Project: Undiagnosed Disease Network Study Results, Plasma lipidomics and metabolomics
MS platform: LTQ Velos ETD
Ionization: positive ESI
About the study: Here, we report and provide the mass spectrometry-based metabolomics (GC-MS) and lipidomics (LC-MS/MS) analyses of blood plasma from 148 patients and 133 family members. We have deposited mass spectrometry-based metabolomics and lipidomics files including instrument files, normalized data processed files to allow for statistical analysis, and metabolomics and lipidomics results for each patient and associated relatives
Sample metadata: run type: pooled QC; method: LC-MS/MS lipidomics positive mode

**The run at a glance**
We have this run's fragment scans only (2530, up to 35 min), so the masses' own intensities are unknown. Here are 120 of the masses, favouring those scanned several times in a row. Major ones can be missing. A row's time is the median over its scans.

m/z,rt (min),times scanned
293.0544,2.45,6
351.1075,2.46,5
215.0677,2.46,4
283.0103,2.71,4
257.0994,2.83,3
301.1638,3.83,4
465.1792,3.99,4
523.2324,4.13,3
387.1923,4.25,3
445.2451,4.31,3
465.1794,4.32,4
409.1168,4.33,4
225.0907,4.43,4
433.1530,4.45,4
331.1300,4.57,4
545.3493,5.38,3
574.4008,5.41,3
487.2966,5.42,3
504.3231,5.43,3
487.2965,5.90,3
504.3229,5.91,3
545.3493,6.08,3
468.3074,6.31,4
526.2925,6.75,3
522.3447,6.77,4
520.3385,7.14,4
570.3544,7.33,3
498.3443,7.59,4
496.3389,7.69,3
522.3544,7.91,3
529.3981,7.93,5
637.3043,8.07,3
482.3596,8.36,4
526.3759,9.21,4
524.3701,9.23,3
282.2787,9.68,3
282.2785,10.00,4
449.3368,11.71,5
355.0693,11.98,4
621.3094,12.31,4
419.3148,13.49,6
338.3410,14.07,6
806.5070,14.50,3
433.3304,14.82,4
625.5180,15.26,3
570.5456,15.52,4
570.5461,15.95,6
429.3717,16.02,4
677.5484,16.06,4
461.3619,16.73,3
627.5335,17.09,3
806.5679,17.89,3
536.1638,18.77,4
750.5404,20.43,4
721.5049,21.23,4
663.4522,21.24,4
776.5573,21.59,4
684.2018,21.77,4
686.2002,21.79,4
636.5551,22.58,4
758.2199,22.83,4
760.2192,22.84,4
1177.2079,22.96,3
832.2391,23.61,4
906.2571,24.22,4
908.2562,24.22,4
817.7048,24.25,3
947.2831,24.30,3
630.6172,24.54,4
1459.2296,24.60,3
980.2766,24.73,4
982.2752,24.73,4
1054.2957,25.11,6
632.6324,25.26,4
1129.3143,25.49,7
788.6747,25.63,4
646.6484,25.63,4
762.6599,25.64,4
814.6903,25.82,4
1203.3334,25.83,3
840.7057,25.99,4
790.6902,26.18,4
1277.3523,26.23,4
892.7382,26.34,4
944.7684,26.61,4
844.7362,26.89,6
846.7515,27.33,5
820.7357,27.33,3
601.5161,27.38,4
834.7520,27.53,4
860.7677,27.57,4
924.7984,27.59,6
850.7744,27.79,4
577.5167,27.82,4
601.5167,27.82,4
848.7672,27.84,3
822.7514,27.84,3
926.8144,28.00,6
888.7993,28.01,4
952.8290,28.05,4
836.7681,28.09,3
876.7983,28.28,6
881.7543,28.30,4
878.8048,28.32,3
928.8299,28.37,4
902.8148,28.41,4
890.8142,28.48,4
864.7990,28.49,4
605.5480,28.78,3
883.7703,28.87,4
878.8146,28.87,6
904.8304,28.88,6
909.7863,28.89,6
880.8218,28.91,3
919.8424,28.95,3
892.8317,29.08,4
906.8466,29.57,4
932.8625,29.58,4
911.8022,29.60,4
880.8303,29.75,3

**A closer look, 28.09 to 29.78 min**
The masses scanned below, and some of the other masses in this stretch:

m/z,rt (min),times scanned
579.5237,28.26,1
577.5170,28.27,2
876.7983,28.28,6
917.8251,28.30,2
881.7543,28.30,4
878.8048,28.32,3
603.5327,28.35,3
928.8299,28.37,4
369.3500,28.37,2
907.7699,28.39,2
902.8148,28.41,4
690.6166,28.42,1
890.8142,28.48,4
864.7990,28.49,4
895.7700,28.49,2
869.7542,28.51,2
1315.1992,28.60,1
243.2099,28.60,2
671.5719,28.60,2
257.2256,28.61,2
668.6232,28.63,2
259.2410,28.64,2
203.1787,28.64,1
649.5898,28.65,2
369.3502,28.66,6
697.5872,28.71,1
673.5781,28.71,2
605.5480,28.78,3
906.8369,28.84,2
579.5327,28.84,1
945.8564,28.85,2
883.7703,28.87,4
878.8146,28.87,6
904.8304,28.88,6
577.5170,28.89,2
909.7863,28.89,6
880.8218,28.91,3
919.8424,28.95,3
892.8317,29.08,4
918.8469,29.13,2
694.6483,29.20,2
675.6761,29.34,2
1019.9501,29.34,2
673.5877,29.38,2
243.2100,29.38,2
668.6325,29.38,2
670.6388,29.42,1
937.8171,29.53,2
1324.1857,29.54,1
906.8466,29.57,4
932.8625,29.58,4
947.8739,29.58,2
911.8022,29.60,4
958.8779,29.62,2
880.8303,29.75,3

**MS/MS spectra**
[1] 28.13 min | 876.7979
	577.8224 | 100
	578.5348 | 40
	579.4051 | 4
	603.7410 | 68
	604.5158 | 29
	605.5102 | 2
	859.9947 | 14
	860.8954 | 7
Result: The ion is C55H106NO6+. This scan alone may not settle the call. Some main peaks are unassigned, so the spectrum may be mixed.

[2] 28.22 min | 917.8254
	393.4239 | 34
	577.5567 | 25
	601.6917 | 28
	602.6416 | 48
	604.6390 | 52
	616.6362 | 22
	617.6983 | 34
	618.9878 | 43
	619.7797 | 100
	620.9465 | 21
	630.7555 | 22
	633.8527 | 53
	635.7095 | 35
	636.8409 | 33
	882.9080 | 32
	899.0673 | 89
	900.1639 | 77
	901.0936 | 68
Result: Tentative composition C57H109N2O6+. Another ion of the same compound would help confirm this.

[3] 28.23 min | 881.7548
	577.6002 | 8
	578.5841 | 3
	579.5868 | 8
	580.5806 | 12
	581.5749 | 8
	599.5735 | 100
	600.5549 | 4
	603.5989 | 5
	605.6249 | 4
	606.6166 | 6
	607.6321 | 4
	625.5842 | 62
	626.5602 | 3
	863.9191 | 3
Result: Likely formula C55H102O6 ([M+Na]+, ion C55H102NaO6+). This scan alone may not settle the call. (p = 0.90).
Peaks: 579.5868 C42H75+; 605.6249 C41H81O2+

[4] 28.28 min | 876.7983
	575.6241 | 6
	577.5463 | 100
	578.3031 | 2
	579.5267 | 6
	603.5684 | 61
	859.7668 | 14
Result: Comes out with scan 3, and the two masses fit one molecule, C55H102O6, as [M+Na]+ there and [M+NH4]+ here. That would make the ion C55H106NO6+.

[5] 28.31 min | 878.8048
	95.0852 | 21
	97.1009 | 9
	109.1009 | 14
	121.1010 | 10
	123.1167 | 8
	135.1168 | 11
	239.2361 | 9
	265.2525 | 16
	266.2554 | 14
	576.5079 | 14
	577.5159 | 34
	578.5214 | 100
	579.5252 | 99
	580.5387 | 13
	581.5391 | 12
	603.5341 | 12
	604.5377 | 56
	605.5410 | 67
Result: Tentative composition C55H106NO6+. The selected precursor is its M+2 isotope peak.

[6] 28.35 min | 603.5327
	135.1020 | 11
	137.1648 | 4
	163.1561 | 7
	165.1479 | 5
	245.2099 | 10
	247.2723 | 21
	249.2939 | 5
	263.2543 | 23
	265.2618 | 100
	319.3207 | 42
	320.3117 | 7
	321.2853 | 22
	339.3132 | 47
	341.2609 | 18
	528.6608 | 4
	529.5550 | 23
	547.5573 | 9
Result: Tentative composition C39H71O4+. This scan alone may not settle the call.

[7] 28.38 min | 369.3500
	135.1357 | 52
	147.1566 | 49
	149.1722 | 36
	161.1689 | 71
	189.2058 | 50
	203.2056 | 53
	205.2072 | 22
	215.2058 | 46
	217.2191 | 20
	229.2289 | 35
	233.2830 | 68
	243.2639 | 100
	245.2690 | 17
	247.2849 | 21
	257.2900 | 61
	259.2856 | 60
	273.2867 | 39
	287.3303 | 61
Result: The ion is C27H45+. This scan alone may not settle the call. Some main peaks are unassigned, so the spectrum may be mixed.

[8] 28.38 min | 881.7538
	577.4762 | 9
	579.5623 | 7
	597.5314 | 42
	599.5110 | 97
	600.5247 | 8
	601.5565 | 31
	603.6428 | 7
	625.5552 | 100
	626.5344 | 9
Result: The ion is C55H102NaO6+. This scan alone may not settle the call.

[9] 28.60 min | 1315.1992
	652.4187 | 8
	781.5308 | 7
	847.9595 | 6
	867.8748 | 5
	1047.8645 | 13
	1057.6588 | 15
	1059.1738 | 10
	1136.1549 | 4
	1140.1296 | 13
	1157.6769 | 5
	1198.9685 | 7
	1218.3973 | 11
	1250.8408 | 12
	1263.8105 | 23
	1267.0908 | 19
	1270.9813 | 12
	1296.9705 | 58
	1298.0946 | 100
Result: Tentative composition C90H156NO4+. Another ion of the same compound would help confirm this.

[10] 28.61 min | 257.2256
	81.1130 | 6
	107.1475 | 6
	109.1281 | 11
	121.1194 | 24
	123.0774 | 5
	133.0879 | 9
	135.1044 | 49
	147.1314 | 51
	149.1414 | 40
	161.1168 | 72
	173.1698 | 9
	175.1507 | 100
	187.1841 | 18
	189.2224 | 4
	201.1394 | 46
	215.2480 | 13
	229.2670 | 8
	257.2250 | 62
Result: The ion is C19H29+. This scan alone may not settle the call. Some main peaks are unassigned, so the spectrum may be mixed.

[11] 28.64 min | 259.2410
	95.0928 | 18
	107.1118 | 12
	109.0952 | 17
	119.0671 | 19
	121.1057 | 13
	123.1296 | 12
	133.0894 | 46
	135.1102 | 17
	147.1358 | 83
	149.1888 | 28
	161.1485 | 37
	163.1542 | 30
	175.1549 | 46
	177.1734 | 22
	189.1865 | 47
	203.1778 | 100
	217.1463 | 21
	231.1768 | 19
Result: The ion is C19H31+. This scan alone may not settle the call. Some main peaks are unassigned, so the spectrum may be mixed.

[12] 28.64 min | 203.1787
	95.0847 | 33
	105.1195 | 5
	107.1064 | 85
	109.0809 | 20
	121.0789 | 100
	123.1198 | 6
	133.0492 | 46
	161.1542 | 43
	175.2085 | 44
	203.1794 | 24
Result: The ion is C15H23+. This scan alone may not settle the call. Some main peaks are unassigned, so the spectrum may be mixed.

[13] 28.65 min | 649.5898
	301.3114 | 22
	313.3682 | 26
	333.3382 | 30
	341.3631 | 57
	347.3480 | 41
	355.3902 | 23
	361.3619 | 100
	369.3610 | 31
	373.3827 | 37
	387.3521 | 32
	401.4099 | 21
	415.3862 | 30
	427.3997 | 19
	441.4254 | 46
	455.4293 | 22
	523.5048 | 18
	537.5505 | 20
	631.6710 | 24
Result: Tentative composition C45H77O2+. This scan alone may not settle the call. Some main peaks are unassigned, so the spectrum may be mixed.

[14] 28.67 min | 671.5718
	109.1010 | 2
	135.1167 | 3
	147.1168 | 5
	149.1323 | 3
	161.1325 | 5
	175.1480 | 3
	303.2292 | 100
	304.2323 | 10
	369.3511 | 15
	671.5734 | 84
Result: Tentative: CE 18:2 (C45H76O2, [M+Na]+).
Peaks: 161.1325 C12H17+; 303.2292 C18H32NaO2+; 369.3511 C27H45+; 671.5734 C45H76NaO2+ precursor

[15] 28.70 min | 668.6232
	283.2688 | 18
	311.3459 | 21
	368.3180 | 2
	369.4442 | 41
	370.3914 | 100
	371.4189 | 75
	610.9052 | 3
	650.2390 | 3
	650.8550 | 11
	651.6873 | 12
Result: Tentative composition C45H80NO2+. The selected precursor is its M+2 isotope peak.

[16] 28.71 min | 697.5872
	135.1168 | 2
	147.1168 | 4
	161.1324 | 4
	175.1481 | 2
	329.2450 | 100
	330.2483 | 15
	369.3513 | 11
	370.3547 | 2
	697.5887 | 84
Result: Likely formula C47H78O2 ([M+Na]+, ion C47H78NaO2+). (p = 0.94).
Peaks: 147.1168 C11H15+; 161.1324 C12H17+; 329.2450 C20H34NaO2+; 369.3513 C27H45+; 697.5887 C47H78NaO2+ precursor

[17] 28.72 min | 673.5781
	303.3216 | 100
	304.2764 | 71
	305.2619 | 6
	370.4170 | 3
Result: The ion is C45H76NaO2+. The selected precursor is its M+2 isotope peak.

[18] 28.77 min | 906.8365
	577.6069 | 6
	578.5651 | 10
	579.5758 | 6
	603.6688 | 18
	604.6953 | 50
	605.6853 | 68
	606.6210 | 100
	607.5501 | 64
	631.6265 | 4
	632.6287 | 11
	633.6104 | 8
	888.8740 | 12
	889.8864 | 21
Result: Tentative composition C57H110NO6+. The selected precursor is its M+2 isotope peak.

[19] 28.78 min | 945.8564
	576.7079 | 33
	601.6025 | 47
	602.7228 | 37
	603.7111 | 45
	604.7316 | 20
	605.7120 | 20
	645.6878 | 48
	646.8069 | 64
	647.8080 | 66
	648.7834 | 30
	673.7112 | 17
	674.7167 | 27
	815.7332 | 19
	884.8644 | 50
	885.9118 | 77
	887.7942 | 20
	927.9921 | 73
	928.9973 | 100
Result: Tentative composition C59H113N2O6+. Another ion of the same compound would help confirm this.

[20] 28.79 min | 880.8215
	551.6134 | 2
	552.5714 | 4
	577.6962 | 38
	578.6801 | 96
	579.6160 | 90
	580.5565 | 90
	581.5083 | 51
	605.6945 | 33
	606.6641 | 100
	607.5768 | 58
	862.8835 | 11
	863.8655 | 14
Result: Tentative composition C55H108NO6+. The selected precursor is its M+2 isotope peak.

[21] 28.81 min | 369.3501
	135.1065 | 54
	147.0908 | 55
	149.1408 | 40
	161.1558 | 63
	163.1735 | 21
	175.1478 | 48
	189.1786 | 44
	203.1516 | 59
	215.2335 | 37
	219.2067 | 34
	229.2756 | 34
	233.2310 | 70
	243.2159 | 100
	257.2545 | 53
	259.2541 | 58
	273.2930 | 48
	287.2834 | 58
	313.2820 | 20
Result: Tentative composition C27H45+. This scan alone may not settle the call. Some main peaks are unassigned, so the spectrum may be mixed.

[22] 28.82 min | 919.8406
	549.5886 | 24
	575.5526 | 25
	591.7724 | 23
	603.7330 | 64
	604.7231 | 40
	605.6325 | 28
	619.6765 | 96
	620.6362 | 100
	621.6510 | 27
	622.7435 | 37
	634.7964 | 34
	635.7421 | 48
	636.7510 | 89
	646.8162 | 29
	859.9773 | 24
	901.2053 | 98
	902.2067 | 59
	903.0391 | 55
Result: Tentative composition C57H111N2O6+. Another ion of the same compound would help confirm this.

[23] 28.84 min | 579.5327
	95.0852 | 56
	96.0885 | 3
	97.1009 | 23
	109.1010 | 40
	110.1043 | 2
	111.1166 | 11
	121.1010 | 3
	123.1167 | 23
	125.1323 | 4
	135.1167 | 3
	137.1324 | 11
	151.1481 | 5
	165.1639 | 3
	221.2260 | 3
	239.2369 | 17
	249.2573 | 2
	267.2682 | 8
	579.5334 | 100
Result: Tentative composition C37H71O4+.
Peaks: 95.0852 C7H11+; 97.1009 C7H13+; 109.1010 C8H13+; 111.1166 C8H15+; 121.1010 C9H13+; 123.1167 C9H15+; 125.1323 C9H17+; 135.1167 C10H15+; 137.1324 C10H17+; 151.1481 C11H19+; 165.1639 C12H21+; 221.2260 C16H29+; 239.2369 C16H31O+; 249.2573 C18H33+; 267.2682 C18H35O+; 579.5334 C37H71O4+ precursor

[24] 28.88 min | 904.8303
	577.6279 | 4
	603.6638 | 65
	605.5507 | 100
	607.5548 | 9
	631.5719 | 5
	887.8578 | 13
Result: Tentative composition C57H110NO6+.
Peaks: 577.6279 C40H81O+; 605.5507 C39H73O4+

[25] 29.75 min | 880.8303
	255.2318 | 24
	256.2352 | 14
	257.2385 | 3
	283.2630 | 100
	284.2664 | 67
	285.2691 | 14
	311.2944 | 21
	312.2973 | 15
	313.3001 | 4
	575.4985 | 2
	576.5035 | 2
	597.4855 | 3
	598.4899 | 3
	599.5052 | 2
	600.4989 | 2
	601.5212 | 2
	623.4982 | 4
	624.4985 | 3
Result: Tentative composition C55H110NO6+.
Peaks: 255.2318 C16H31O2+; 283.2630 C18H35O2+; 311.2944 C20H39O2+

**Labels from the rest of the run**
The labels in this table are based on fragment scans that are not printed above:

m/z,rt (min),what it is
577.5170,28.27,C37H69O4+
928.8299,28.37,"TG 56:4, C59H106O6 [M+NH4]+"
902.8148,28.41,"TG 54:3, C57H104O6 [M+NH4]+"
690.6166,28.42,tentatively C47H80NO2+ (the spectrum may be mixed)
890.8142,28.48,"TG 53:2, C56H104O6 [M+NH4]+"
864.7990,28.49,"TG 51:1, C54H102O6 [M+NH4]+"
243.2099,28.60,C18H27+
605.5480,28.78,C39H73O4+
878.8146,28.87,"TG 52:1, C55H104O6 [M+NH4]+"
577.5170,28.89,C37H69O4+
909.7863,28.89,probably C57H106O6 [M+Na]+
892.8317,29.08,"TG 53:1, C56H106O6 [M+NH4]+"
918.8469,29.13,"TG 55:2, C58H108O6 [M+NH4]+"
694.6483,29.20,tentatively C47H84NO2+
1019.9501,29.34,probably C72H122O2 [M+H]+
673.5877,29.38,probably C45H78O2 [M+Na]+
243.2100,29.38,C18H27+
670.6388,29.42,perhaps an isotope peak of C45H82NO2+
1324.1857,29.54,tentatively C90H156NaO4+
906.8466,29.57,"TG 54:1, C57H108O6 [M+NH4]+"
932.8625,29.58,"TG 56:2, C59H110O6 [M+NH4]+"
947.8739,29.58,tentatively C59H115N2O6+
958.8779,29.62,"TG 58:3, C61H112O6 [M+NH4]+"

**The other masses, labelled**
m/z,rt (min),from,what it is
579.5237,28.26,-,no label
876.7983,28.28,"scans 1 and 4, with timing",probably [M+NH4]+ of the molecule that gives 881.7543 (C55H102O6)
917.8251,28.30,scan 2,tentatively C57H109N2O6+
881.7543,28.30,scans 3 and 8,probably C55H102O6 [M+Na]+
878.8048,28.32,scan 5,perhaps an isotope peak of C55H106NO6+
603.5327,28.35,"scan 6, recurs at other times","tentatively C39H71O4+ (perhaps background, or a peak's tail)"
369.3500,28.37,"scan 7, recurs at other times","probably C27H45+ (the spectrum may be mixed) (perhaps background, or a peak's tail)"
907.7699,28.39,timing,probably [M+Na]+ of the molecule that gives 902.8148 (TG 54:3)
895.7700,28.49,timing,probably [M+Na]+ of the molecule that gives 890.8142 (TG 53:2)
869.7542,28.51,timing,probably [M+Na]+ of the molecule that gives 864.7990 (TG 51:1)
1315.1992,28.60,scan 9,tentatively C90H156NO4+
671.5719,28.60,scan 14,"tentatively CE 18:2 or an isomer, C45H76O2 [M+Na]+"
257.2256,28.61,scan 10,probably C19H29+ (the spectrum may be mixed)
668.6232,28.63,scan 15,perhaps an isotope peak of C45H80NO2+
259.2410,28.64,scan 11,probably C19H31+ (the spectrum may be mixed)
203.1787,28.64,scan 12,probably C15H23+ (the spectrum may be mixed)
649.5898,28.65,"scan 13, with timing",probably [M+H]+ of the molecule that gives 671.5719 (tentatively CE 18:2 or an isomer)
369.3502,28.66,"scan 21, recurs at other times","tentatively C27H45+ (the spectrum may be mixed) (perhaps background, or a peak's tail)"
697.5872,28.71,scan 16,probably C47H78O2 [M+Na]+
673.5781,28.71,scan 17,perhaps an isotope peak of C45H76NaO2+
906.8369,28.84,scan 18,perhaps an isotope peak of C57H110NO6+
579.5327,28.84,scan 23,tentatively C37H71O4+
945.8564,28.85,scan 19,tentatively C59H113N2O6+
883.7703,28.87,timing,probably [M+Na]+ of the molecule that gives 878.8146 (TG 52:1)
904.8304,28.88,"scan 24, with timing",probably [M+NH4]+ of the molecule that gives 909.7863 (C57H106O6)
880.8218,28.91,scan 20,perhaps an isotope peak of C55H108NO6+
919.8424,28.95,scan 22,tentatively C57H111N2O6+
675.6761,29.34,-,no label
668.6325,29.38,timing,probably [M+NH4]+ of the molecule that gives 673.5877 (C45H78O2)
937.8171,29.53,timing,probably [M+Na]+ of the molecule that gives 932.8625 (TG 56:2)
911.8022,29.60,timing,probably [M+Na]+ of the molecule that gives 906.8466 (TG 54:1)
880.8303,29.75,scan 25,tentatively C55H110NO6+

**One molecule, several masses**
- At 28.30 min, 2 masses probably come from one molecule, C55H102O6: 881.7543 [M+Na]+ and 876.7983 [M+NH4]+.
- At 28.41 min, 2 masses probably come from one molecule, TG 54:3 (C57H104O6): 902.8148 [M+NH4]+ and 907.7699 [M+Na]+.
- At 28.48 min, 2 masses probably come from one molecule, TG 53:2 (C56H104O6): 890.8142 [M+NH4]+ and 895.7700 [M+Na]+.
- At 28.49 min, 2 masses probably come from one molecule, TG 51:1 (C54H102O6): 864.7990 [M+NH4]+ and 869.7542 [M+Na]+.
- At 28.60 min, 2 masses probably come from one molecule, tentatively CE 18:2 or an isomer (C45H76O2): 671.5719 [M+Na]+ and 649.5898 [M+H]+.
- At 28.87 min, 2 masses probably come from one molecule, TG 52:1 (C55H104O6): 878.8146 [M+NH4]+ and 883.7703 [M+Na]+.
- At 28.89 min, 2 masses probably come from one molecule, C57H106O6: 909.7863 [M+Na]+ and 904.8304 [M+NH4]+.
- At 29.38 min, 2 masses probably come from one molecule, C45H78O2: 673.5877 [M+Na]+ and 668.6325 [M+NH4]+.
- At 29.57 min, 2 masses probably come from one molecule, TG 54:1 (C57H108O6): 906.8466 [M+NH4]+ and 911.8022 [M+Na]+.
- At 29.58 min, 2 masses probably come from one molecule, TG 56:2 (C59H110O6): 932.8625 [M+NH4]+ and 937.8171 [M+Na]+.